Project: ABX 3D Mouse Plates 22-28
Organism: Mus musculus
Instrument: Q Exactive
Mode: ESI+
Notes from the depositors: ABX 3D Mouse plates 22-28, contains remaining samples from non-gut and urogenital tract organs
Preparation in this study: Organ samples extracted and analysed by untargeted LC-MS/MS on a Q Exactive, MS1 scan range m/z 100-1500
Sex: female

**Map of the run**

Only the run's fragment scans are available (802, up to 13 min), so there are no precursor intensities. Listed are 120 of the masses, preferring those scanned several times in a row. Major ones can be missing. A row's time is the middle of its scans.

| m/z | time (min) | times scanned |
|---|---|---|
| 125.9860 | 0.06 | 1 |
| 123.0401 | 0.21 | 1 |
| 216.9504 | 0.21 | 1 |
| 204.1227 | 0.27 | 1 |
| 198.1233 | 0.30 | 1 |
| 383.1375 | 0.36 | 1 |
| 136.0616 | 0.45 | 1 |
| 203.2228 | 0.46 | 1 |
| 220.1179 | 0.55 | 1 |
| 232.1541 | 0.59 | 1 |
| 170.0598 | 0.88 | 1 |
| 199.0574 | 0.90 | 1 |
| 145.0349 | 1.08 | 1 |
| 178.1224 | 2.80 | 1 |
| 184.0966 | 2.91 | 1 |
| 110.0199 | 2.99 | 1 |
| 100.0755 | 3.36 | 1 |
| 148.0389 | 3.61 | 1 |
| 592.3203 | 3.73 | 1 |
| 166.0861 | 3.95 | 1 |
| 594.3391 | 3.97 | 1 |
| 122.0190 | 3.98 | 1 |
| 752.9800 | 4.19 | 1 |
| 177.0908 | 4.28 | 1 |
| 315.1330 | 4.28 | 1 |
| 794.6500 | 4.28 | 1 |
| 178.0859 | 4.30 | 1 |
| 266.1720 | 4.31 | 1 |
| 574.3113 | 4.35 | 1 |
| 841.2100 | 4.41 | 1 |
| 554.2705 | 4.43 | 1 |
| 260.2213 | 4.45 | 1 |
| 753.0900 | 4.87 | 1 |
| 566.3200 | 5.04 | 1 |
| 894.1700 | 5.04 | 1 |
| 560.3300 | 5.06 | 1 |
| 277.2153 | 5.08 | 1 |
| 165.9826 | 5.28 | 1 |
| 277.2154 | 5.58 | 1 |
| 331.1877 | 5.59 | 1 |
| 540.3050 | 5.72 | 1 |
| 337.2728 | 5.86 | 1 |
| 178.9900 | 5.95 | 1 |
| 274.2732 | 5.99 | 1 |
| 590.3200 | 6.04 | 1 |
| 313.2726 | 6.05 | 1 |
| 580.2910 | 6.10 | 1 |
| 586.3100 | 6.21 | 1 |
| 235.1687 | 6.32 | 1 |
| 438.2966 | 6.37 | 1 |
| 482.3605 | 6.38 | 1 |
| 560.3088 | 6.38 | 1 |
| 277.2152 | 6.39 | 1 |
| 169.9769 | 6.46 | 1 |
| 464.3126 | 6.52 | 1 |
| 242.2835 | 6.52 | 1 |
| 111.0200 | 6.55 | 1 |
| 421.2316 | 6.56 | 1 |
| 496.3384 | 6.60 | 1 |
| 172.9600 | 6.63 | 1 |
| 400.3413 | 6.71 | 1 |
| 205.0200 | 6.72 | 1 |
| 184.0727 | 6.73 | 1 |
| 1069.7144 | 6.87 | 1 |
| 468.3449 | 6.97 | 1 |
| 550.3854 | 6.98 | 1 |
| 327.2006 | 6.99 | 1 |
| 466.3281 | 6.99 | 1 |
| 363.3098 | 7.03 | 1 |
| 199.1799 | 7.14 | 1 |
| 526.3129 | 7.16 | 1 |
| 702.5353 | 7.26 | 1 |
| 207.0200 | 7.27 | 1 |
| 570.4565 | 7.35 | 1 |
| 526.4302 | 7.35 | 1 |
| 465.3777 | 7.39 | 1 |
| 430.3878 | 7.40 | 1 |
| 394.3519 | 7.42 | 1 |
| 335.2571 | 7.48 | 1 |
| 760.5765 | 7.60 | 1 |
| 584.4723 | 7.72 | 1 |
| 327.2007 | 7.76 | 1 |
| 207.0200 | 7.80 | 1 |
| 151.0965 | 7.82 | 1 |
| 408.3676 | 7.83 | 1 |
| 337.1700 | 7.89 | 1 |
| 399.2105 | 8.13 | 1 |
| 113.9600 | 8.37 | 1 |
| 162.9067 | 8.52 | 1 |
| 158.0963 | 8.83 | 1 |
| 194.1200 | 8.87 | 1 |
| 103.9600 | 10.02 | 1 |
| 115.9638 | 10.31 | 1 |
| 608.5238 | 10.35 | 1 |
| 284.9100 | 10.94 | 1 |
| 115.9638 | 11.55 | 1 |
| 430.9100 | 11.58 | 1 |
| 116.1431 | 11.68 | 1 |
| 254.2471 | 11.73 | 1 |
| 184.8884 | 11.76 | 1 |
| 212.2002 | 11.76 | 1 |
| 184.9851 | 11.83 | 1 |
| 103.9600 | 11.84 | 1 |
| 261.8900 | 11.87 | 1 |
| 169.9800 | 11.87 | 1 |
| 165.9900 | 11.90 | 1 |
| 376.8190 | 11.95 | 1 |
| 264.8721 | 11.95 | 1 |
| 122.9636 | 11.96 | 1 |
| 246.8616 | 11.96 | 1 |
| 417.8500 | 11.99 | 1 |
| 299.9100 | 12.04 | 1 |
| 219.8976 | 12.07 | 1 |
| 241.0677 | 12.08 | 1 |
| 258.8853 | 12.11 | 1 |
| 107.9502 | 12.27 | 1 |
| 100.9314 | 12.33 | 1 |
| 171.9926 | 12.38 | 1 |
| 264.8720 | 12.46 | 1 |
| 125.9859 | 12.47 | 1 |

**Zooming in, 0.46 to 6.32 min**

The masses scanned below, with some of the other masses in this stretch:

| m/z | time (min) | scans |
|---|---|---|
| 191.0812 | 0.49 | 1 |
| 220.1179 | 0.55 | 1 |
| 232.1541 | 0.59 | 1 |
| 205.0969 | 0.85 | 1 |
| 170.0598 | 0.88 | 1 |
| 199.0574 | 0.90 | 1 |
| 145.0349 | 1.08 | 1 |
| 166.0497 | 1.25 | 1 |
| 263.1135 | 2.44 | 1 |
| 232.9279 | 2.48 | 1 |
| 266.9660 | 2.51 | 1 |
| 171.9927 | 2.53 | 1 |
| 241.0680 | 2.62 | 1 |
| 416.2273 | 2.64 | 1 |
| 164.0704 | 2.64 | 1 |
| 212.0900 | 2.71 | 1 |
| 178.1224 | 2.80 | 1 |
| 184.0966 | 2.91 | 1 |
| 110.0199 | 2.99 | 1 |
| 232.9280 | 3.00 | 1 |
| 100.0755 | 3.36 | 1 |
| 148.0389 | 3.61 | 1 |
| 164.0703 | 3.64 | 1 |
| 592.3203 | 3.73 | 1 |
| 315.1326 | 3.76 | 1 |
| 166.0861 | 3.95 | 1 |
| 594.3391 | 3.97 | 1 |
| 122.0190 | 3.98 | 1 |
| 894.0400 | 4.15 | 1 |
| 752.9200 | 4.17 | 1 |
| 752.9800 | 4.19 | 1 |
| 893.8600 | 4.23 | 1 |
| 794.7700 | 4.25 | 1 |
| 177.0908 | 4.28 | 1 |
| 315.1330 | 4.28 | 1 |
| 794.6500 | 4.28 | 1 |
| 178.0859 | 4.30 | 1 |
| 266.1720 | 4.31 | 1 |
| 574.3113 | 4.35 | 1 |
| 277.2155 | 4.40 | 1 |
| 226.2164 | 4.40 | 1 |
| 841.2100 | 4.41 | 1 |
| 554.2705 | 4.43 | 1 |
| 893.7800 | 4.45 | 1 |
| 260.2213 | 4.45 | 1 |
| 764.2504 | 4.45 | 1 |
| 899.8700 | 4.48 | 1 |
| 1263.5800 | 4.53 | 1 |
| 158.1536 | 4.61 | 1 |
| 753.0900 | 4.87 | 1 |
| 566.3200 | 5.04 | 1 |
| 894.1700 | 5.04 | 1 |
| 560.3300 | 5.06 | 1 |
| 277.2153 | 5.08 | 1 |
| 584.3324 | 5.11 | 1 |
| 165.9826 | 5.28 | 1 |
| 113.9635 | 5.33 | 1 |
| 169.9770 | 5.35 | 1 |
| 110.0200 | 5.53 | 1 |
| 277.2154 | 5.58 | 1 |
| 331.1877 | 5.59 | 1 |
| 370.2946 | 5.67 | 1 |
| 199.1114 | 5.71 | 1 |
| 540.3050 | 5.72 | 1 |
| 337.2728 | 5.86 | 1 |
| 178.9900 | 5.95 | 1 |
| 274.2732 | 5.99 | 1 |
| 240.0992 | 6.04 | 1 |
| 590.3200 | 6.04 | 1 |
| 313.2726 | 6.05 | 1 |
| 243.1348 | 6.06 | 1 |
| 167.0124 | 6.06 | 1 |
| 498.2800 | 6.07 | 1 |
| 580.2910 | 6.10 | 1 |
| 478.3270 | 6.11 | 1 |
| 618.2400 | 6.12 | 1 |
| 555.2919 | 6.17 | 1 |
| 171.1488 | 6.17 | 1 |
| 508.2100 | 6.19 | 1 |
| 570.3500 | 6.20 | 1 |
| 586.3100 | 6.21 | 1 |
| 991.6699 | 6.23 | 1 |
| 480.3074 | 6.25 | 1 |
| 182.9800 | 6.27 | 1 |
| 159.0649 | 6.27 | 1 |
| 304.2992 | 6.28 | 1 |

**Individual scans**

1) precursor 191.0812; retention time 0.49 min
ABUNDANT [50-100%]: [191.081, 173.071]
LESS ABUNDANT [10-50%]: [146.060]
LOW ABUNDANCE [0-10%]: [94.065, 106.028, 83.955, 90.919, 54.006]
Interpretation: Composition C10H11N2O2+; not identified further.
Assigned peaks: 94.065 C6H8N+; 106.028 C6H4NO+; 146.060 C9H8NO+; 173.071 C10H9N2O+; 191.081 C10H11N2O2+ (precursor)
Chance of each structure for C10H12N2O3 [M+H-H2O]+: 17% Kynurenine, Nc1ccccc1C(=O)CC(N)C(=O)O; 83% other

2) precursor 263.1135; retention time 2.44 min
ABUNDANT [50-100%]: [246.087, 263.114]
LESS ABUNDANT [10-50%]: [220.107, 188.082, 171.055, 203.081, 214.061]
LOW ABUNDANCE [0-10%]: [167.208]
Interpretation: Ion formula probably C12H15N4O3+.
Assigned peaks: 171.055 C10H7N2O+; 188.082 C10H10N3O+; 203.081 C11H11N2O2+; 214.061 C11H8N3O2+; 220.107 C11H14N3O2+; 246.087 C12H12N3O3+; 263.114 C12H15N4O3+ (precursor)

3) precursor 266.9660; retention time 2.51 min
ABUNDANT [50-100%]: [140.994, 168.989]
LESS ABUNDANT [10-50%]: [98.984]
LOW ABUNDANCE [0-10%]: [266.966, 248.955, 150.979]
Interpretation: Likely 2,3-Bisphosphoglyceric acid, O=C(O)C(COP(=O)(O)O)OP(=O)(O)O (C3H8O10P2, [M+H]+).
Assigned peaks: 98.984 H4O4P+; 140.994 C2H6O5P+; 168.989 C3H6O6P+; 266.966 C3H9O10P2+ (precursor)
Chance of each structure for C3H8O10P2 [M+H]+: 77% 2,3-Bisphosphoglyceric acid, O=C(O)C(COP(=O)(O)O)OP(=O)(O)O; 9% 1,3-Bisphosphoglyceric acid, O=C(OP(=O)(O)O)C(O)COP(=O)(O)O; 3% (1,2-dihydroxy-3-oxo-3-phosphonooxypropyl)phosphonic acid, O=C(OP(=O)(O)O)C(O)C(O)P(=O)(O)O; 11% other

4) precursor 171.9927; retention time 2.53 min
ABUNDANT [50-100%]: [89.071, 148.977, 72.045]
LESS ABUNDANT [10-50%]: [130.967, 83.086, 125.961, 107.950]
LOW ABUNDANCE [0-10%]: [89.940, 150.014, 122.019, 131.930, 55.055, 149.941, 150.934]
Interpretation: Reads as inorganic or metal-containing ion.

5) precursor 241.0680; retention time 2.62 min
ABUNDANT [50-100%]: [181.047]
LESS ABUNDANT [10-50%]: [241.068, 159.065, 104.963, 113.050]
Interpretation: Likely triacetin, CC(=O)OCC(COC(C)=O)OC(C)=O (C9H14O6, [M+Na]+).
Assigned peaks: 159.065 C7H11O4+; 181.047 C7H10NaO4+; 241.068 C9H14NaO6+ (precursor)
Chance of each structure for C9H14O6 [M+Na]+: 74% triacetin, CC(=O)OCC(COC(C)=O)OC(C)=O; 4% 1,1-diacetyloxypropan-2-yl acetate, CC(=O)OC(C)C(OC(C)=O)OC(C)=O; 22% other

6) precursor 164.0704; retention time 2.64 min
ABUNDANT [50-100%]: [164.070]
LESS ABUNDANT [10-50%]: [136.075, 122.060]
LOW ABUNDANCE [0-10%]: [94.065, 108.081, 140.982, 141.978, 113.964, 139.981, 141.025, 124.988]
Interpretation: Composition C9H10NO2+; not identified further.
Assigned peaks: 94.065 C6H8N+; 108.081 C7H10N+; 122.060 C7H8NO+; 136.075 C8H10NO+; 164.070 C9H10NO2+ (precursor)

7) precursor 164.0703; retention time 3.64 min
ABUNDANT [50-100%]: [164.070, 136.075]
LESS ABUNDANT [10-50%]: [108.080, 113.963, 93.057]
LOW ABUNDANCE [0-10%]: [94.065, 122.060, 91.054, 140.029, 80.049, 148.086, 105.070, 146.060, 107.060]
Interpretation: Ion formula probably C9H10NO2+.
Assigned peaks: 80.049 C5H6N+; 91.054 C7H7+; 93.057 C6H7N+•; 94.065 C6H8N+; 105.070 C8H9+; 108.080 C7H10N+; 122.060 C7H8NO+; 136.075 C8H10NO+; 146.060 C9H8NO+; 164.070 C9H10NO2+ (precursor)

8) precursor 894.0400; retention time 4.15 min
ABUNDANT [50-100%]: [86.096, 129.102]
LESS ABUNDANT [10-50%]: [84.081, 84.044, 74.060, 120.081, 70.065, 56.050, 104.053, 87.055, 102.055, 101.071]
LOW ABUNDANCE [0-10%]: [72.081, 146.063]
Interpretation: Low-mass fragments fit 129.102 C6H13N2O+, 120.081 C8H10N+, 102.055 C4H8NO2+, 101.071 C4H9N2O+, 87.055 C3H7N2O+, 86.096 C5H12N+, 84.081 C5H10N+, 84.044 C4H6NO+, 74.060 C3H8NO+, 72.081 C4H10N+, 70.065 C4H8N+, 56.050 C3H6N+. Often a marker: 120.081 (phenylalanine immonium), 86.096 (leucine or isoleucine immonium), 84.081 (lysine or pipecolate immonium); isomers are possible. Formula: undetermined. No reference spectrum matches.

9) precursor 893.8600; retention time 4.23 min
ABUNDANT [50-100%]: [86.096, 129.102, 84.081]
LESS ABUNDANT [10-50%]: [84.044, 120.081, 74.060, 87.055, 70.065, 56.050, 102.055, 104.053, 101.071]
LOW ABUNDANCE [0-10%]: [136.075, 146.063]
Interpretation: Low-mass fragments fit 136.075 C8H10NO+, 129.102 C6H13N2O+, 120.081 C8H10N+, 102.055 C4H8NO2+, 101.071 C4H9N2O+, 87.055 C3H7N2O+, 86.096 C5H12N+, 84.081 C5H10N+, 84.044 C4H6NO+, 74.060 C3H8NO+, 70.065 C4H8N+, 56.050 C3H6N+. Often a marker: 120.081 (phenylalanine immonium), 86.096 (leucine or isoleucine immonium), 84.081 (lysine or pipecolate immonium); isomers are possible. Formula: undetermined. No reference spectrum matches.

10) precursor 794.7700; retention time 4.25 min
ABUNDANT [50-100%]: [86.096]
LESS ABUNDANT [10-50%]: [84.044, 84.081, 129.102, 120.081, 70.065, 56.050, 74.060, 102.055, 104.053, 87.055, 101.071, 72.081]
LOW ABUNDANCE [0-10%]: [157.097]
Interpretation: Low-mass fragments fit 157.097 C7H13N2O2+, 129.102 C6H13N2O+, 120.081 C8H10N+, 102.055 C4H8NO2+, 101.071 C4H9N2O+, 87.055 C3H7N2O+, 86.096 C5H12N+, 84.081 C5H10N+, 84.044 C4H6NO+, 74.060 C3H8NO+, 72.081 C4H10N+, 70.065 C4H8N+, 56.050 C3H6N+. Often a marker: 120.081 (phenylalanine immonium), 86.096 (leucine or isoleucine immonium), 84.081 (lysine or pipecolate immonium); isomers are possible. Formula: undetermined. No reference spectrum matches.

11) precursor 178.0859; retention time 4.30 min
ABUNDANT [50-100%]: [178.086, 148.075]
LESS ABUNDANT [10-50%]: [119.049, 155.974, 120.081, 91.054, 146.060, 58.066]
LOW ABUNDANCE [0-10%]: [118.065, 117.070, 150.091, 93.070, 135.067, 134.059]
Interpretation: Composition C10H12NO2+; not identified further.
Assigned peaks: 58.066 C3H8N+; 91.054 C7H7+; 93.070 C7H9+; 117.070 C9H9+; 118.065 C8H8N+; 119.049 C8H7O+; 120.081 C8H10N+; 134.059 C8H8NO+; 146.060 C9H8NO+; 148.075 C9H10NO+; 150.091 C9H12NO+; 178.086 C10H12NO2+ (precursor)

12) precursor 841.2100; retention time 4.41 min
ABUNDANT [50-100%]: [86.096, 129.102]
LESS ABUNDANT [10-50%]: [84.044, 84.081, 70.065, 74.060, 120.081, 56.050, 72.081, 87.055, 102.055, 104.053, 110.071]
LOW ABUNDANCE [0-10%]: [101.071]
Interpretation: Low-mass fragments fit 129.102 C6H13N2O+, 120.081 C8H10N+, 110.071 C5H8N3+, 102.055 C4H8NO2+, 101.071 C4H9N2O+, 87.055 C3H7N2O+, 86.096 C5H12N+, 84.081 C5H10N+, 84.044 C4H6NO+, 74.060 C3H8NO+, 72.081 C4H10N+, 70.065 C4H8N+. Often a marker: 120.081 (phenylalanine immonium), 86.096 (leucine or isoleucine immonium), 84.081 (lysine or pipecolate immonium); isomers are possible. Formula: undetermined. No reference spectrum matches.

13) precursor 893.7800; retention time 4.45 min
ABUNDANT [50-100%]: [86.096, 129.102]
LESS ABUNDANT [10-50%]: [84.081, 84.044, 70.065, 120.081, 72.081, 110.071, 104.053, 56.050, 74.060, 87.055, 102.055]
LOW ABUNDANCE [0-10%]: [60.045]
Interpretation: Low-mass fragments fit 129.102 C6H13N2O+, 120.081 C8H10N+, 110.071 C5H8N3+, 102.055 C4H8NO2+, 87.055 C3H7N2O+, 86.096 C5H12N+, 84.081 C5H10N+, 84.044 C4H6NO+, 74.060 C3H8NO+, 72.081 C4H10N+, 70.065 C4H8N+, 60.045 C2H6NO+, 56.050 C3H6N+. Often a marker: 120.081 (phenylalanine immonium), 110.071 (histidine immonium), 86.096 (leucine or isoleucine immonium); isomers are possible. Formula: undetermined. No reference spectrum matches.

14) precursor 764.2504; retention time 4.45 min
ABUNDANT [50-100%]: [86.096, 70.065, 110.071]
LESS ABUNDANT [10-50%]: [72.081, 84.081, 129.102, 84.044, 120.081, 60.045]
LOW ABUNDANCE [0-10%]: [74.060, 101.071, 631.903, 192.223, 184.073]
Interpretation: Low-mass fragments fit 129.102 C6H13N2O+, 120.081 C8H10N+, 110.071 C5H8N3+, 101.071 C4H9N2O+, 86.096 C5H12N+, 84.081 C5H10N+, 84.044 C4H6NO+, 74.060 C3H8NO+, 72.081 C4H10N+, 70.065 C4H8N+, 60.045 C2H6NO+. Often a marker: 120.081 (phenylalanine immonium), 110.071 (histidine immonium), 84.081 (lysine or pipecolate immonium); isomers are possible. Formula: undetermined. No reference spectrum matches.

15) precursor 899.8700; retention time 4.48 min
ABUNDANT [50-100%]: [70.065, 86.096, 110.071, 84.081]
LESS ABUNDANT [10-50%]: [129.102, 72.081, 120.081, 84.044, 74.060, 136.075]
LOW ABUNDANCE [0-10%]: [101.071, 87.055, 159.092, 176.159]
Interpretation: Low-mass fragments fit 159.092 C10H11N2+, 136.075 C8H10NO+, 129.102 C6H13N2O+, 120.081 C8H10N+, 110.071 C5H8N3+, 101.071 C4H9N2O+, 87.055 C3H7N2O+, 86.096 C5H12N+, 84.081 C5H10N+, 84.044 C4H6NO+, 74.060 C3H8NO+, 72.081 C4H10N+, 70.065 C4H8N+. Often a marker: 120.081 (phenylalanine immonium), 110.071 (histidine immonium), 86.096 (leucine or isoleucine immonium); isomers are possible. Formula: undetermined. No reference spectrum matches.

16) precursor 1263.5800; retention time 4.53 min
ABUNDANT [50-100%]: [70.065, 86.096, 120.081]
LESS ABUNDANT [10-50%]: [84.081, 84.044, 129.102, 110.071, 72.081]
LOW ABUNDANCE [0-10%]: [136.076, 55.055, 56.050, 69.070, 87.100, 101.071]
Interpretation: Low-mass fragments fit 136.076 C8H10NO+, 129.102 C6H13N2O+, 120.081 C8H10N+, 110.071 C5H8N3+, 86.096 C5H12N+, 84.081 C5H10N+, 84.044 C4H6NO+, 72.081 C4H10N+, 70.065 C4H8N+, 56.050 C3H6N+, 55.055 C4H7+. Often a marker: 120.081 (phenylalanine immonium), 110.071 (histidine immonium), 86.096 (leucine or isoleucine immonium); isomers are possible. Formula: undetermined. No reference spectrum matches.

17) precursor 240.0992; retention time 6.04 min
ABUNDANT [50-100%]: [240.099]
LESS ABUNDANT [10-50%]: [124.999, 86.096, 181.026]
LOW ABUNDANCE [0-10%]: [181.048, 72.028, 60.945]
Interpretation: [M]+ of C8H19NO5P; a weak lead is C[N+](C)(C)CCOP(=O)(O)OCCC=O or something close to it. Class: Organic phosphoric acids and derivatives.
Assigned peaks: 86.096 C5H12N+; 124.999 C2H6O4P+; 181.026 C5H10O5P+; 240.099 C8H19NO5P+ (precursor)

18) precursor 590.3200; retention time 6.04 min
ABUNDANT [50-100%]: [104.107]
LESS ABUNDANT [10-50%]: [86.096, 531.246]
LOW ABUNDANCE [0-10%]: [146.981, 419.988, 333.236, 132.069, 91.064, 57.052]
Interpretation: Tentatively the lipid LPC 22:6 (C30H50NO7P, [M+Na]+).
Assigned peaks: 86.096 C5H12N+; 104.107 C5H14NO+; 146.981 C2H5NaO4P+; 531.246 C27H41NaO7P+

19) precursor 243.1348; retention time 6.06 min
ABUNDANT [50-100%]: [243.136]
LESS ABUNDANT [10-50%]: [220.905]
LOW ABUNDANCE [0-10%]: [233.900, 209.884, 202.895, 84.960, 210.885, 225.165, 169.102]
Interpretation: Composition C14H20NaO2+; not identified further. Another ion of the same compound would help confirm this.

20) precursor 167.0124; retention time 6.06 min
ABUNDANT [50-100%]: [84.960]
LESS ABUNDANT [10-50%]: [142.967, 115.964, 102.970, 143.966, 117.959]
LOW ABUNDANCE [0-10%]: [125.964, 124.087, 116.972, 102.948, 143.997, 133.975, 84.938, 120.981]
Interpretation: Reads as inorganic or metal-containing ion.

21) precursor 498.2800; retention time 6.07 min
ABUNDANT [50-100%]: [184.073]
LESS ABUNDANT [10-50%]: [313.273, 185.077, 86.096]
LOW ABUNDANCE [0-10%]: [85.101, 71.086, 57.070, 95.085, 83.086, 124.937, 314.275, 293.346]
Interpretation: Tentatively the lipid LPS 16:0 (C22H44NO9P, [M+H]+).
Assigned peaks: 71.086 C5H11+; 85.101 C6H13+; 86.096 C5H12N+; 184.073 C5H15NO4P+; 313.273 C19H37O3+

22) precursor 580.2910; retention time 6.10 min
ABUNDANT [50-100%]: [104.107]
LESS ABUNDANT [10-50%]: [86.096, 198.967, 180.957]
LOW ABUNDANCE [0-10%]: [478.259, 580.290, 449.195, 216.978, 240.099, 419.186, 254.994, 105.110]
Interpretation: Low-mass fragments fit 104.107 C5H14NO+, 86.096 C5H12N+. Often a marker: 104.107 (choline), 86.096 (leucine or isoleucine immonium); isomers are possible. Formula: undetermined. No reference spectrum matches.

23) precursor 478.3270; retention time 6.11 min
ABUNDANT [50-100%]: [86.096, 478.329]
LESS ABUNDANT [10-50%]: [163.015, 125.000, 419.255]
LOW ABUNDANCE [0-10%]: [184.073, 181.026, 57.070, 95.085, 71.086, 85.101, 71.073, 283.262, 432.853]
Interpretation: Probably LPC 16:0, C24H50NO7P, as [M+H-H2O]+.
Assigned peaks: 57.070 C4H9+; 71.086 C5H11+; 86.096 C5H12N+; 95.085 C7H11+; 125.000 C2H6O4P+; 163.015 C5H8O4P+; 181.026 C5H10O5P+; 184.073 C5H15NO4P+; 419.255 C21H40O6P+; 478.329 C24H49NO6P+ (precursor)

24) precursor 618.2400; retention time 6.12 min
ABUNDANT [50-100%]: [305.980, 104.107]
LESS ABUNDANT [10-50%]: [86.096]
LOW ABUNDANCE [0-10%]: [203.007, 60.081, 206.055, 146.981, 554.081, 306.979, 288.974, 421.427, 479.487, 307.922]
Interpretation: Low-mass fragments fit 104.107 C5H14NO+, 86.096 C5H12N+, 60.081 C3H10N+. Often a marker: 104.107 (choline), 86.096 (leucine or isoleucine immonium); isomers are possible. Formula: undetermined. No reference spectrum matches.

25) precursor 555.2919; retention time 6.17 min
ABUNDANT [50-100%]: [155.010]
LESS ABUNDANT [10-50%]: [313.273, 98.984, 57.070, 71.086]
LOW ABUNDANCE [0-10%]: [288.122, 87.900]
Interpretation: Tentatively the lipid LPI 16:0 (C25H49O12P, [M+H-H2O]+).
Assigned peaks: 57.070 C4H9+; 71.086 C5H11+; 98.984 H4O4P+; 155.010 C3H8O5P+; 313.273 C19H37O3+

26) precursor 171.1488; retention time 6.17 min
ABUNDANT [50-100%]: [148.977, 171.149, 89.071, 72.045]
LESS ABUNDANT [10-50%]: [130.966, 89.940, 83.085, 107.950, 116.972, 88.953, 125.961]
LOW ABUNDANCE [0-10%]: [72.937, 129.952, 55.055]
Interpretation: Ion formula probably C9H19N2O+.

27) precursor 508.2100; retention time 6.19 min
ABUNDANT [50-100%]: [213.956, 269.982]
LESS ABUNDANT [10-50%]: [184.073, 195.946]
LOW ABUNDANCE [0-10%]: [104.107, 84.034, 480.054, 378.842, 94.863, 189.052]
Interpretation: Low-mass fragments fit 104.107 C5H14NO+. Candidate ion formulas, none certain: C18H35N3NaO12+ 0.61. If right, neutral C18H35N3O12, [M+Na]+. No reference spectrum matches.

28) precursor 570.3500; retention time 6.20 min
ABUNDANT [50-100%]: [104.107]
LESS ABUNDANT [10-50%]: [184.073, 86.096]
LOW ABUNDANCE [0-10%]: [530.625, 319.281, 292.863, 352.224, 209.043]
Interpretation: Low-mass fragments fit 104.107 C5H14NO+, 86.096 C5H12N+. Often a marker: 104.107 (choline); isomers are possible. Formula: undetermined. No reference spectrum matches.

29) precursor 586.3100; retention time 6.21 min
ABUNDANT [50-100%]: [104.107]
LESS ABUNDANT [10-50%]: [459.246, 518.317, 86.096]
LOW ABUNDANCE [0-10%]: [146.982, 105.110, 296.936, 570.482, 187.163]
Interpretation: Low-mass fragments fit 104.107 C5H14NO+, 86.096 C5H12N+. Often a marker: 104.107 (choline); isomers are possible. Formula: undetermined. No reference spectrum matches.

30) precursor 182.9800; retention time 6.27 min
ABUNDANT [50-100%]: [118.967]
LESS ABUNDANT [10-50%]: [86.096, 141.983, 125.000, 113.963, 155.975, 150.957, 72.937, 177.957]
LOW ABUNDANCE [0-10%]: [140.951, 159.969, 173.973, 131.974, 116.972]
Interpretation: Reads as inorganic or metal-containing ion.

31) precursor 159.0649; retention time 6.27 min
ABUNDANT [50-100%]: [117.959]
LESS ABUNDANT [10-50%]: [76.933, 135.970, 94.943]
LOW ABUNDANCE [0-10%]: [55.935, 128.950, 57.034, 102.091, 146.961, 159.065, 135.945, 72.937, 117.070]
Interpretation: Ion formula probably C7H11O4+. This scan alone may not settle the call. Much of the strong signal is not assigned to this ion.

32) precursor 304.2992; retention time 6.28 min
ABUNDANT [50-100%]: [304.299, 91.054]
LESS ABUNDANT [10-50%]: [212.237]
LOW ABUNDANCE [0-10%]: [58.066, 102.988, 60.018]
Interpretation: [M]+ of C21H38N; probably Benzododecinium, CCCCCCCCCCCC[N+](C)(C)Cc1ccccc1 or a near isomer. Class: Benzene and substituted derivatives.
Assigned peaks: 58.066 C3H8N+; 91.054 C7H7+; 212.237 C14H30N+; 304.299 C21H38N+ (precursor)

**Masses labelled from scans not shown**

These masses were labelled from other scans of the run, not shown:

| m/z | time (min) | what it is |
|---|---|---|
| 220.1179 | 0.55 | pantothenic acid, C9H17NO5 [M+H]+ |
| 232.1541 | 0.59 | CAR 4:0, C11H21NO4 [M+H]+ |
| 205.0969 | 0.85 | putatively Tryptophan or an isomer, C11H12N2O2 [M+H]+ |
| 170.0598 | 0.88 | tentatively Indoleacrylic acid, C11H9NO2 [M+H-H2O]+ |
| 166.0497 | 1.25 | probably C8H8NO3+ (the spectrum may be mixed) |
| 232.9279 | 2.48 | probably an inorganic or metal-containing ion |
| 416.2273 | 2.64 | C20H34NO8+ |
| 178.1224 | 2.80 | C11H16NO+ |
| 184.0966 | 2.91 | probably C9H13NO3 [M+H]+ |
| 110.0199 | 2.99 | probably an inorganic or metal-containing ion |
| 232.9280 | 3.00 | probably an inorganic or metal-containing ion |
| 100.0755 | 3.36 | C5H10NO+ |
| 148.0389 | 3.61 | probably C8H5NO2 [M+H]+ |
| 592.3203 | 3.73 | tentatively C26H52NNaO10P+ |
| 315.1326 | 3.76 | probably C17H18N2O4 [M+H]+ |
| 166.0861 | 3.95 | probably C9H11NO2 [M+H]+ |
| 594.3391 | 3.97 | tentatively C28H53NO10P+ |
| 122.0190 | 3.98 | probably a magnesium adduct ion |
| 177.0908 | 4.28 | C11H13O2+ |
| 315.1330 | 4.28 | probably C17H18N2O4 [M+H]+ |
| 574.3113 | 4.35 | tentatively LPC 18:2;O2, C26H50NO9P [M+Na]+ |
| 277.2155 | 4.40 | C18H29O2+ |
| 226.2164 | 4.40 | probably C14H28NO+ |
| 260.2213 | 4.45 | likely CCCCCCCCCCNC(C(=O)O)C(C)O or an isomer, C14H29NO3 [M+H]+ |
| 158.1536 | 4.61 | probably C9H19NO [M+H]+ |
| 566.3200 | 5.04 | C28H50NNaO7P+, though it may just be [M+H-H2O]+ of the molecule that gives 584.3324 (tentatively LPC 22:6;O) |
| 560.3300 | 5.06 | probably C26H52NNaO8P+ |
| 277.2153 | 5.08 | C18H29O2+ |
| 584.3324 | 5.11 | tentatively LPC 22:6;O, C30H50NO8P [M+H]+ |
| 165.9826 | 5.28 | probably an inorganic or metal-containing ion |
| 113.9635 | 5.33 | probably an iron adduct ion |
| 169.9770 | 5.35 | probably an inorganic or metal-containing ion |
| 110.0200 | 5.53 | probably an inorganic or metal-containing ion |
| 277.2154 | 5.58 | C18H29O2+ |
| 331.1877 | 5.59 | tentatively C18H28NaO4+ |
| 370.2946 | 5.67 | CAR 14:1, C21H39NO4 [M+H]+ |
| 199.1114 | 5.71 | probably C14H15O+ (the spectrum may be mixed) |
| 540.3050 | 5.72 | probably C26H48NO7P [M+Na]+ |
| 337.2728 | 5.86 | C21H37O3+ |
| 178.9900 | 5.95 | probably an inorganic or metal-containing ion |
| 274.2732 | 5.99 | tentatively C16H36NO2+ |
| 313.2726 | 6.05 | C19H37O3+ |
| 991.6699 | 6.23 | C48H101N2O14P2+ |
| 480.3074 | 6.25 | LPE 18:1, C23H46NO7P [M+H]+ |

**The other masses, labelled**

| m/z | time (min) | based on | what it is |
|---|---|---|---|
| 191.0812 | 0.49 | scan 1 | C10H11N2O2+ |
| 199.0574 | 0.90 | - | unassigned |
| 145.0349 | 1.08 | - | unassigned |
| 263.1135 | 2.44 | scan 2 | tentatively C12H15N4O3+ |
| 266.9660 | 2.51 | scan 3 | likely 2,3-Bisphosphoglyceric acid, C3H8O10P2 [M+H]+ |
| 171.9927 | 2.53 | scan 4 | probably an inorganic or metal-containing ion |
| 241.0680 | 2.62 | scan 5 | likely triacetin, C9H14O6 [M+Na]+ |
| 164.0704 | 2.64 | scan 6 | C9H10NO2+ |
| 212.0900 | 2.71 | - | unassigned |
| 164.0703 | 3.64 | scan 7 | tentatively C9H10NO2+ |
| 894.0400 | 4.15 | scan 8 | unassigned |
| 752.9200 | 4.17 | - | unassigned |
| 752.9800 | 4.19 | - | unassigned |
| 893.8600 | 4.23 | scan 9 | unassigned |
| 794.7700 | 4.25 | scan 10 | unassigned |
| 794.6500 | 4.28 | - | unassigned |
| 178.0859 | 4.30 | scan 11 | C10H12NO2+ |
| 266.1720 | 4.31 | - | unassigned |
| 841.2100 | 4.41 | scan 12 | unassigned |
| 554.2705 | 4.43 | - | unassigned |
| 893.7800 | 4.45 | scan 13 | unassigned |
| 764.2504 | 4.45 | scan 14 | unassigned |
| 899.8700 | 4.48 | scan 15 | unassigned |
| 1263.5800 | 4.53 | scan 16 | unassigned |
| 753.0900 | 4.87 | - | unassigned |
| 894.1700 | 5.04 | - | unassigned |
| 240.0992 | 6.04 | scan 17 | tentatively C[N+](C)(C)CCOP(=O)(O)OCCC=O or an isomer, C8H19NO5P [M]+ |
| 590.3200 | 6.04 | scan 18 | tentatively LPC 22:6, C30H50NO7P [M+Na]+ |
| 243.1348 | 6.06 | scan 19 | probably C14H20NaO2+ |
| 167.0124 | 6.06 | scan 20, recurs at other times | probably an inorganic or metal-containing ion (perhaps background, or a peak's tail) |
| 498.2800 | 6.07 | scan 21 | tentatively LPS 16:0, C22H44NO9P [M+H]+ |
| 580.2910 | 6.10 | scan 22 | unassigned |
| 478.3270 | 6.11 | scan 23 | likely LPC 16:0, C24H50NO7P [M+H-H2O]+ |
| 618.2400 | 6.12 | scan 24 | unassigned |
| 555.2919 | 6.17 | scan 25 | tentatively LPI 16:0, C25H49O12P [M+H-H2O]+ |
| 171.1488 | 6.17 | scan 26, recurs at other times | tentatively C9H19N2O+ (perhaps background, or a peak's tail) |
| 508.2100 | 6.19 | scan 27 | unassigned |
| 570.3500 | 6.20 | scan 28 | unassigned |
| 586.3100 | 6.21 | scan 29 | unassigned |
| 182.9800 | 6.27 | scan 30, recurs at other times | probably an inorganic or metal-containing ion (perhaps background, or a peak's tail) |
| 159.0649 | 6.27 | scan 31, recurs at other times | tentatively C7H11O4+ (the spectrum may be mixed) (perhaps background, or a peak's tail) |
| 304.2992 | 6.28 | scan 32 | likely Benzododecinium or an isomer, C21H38N [M]+, usually a lab contaminant |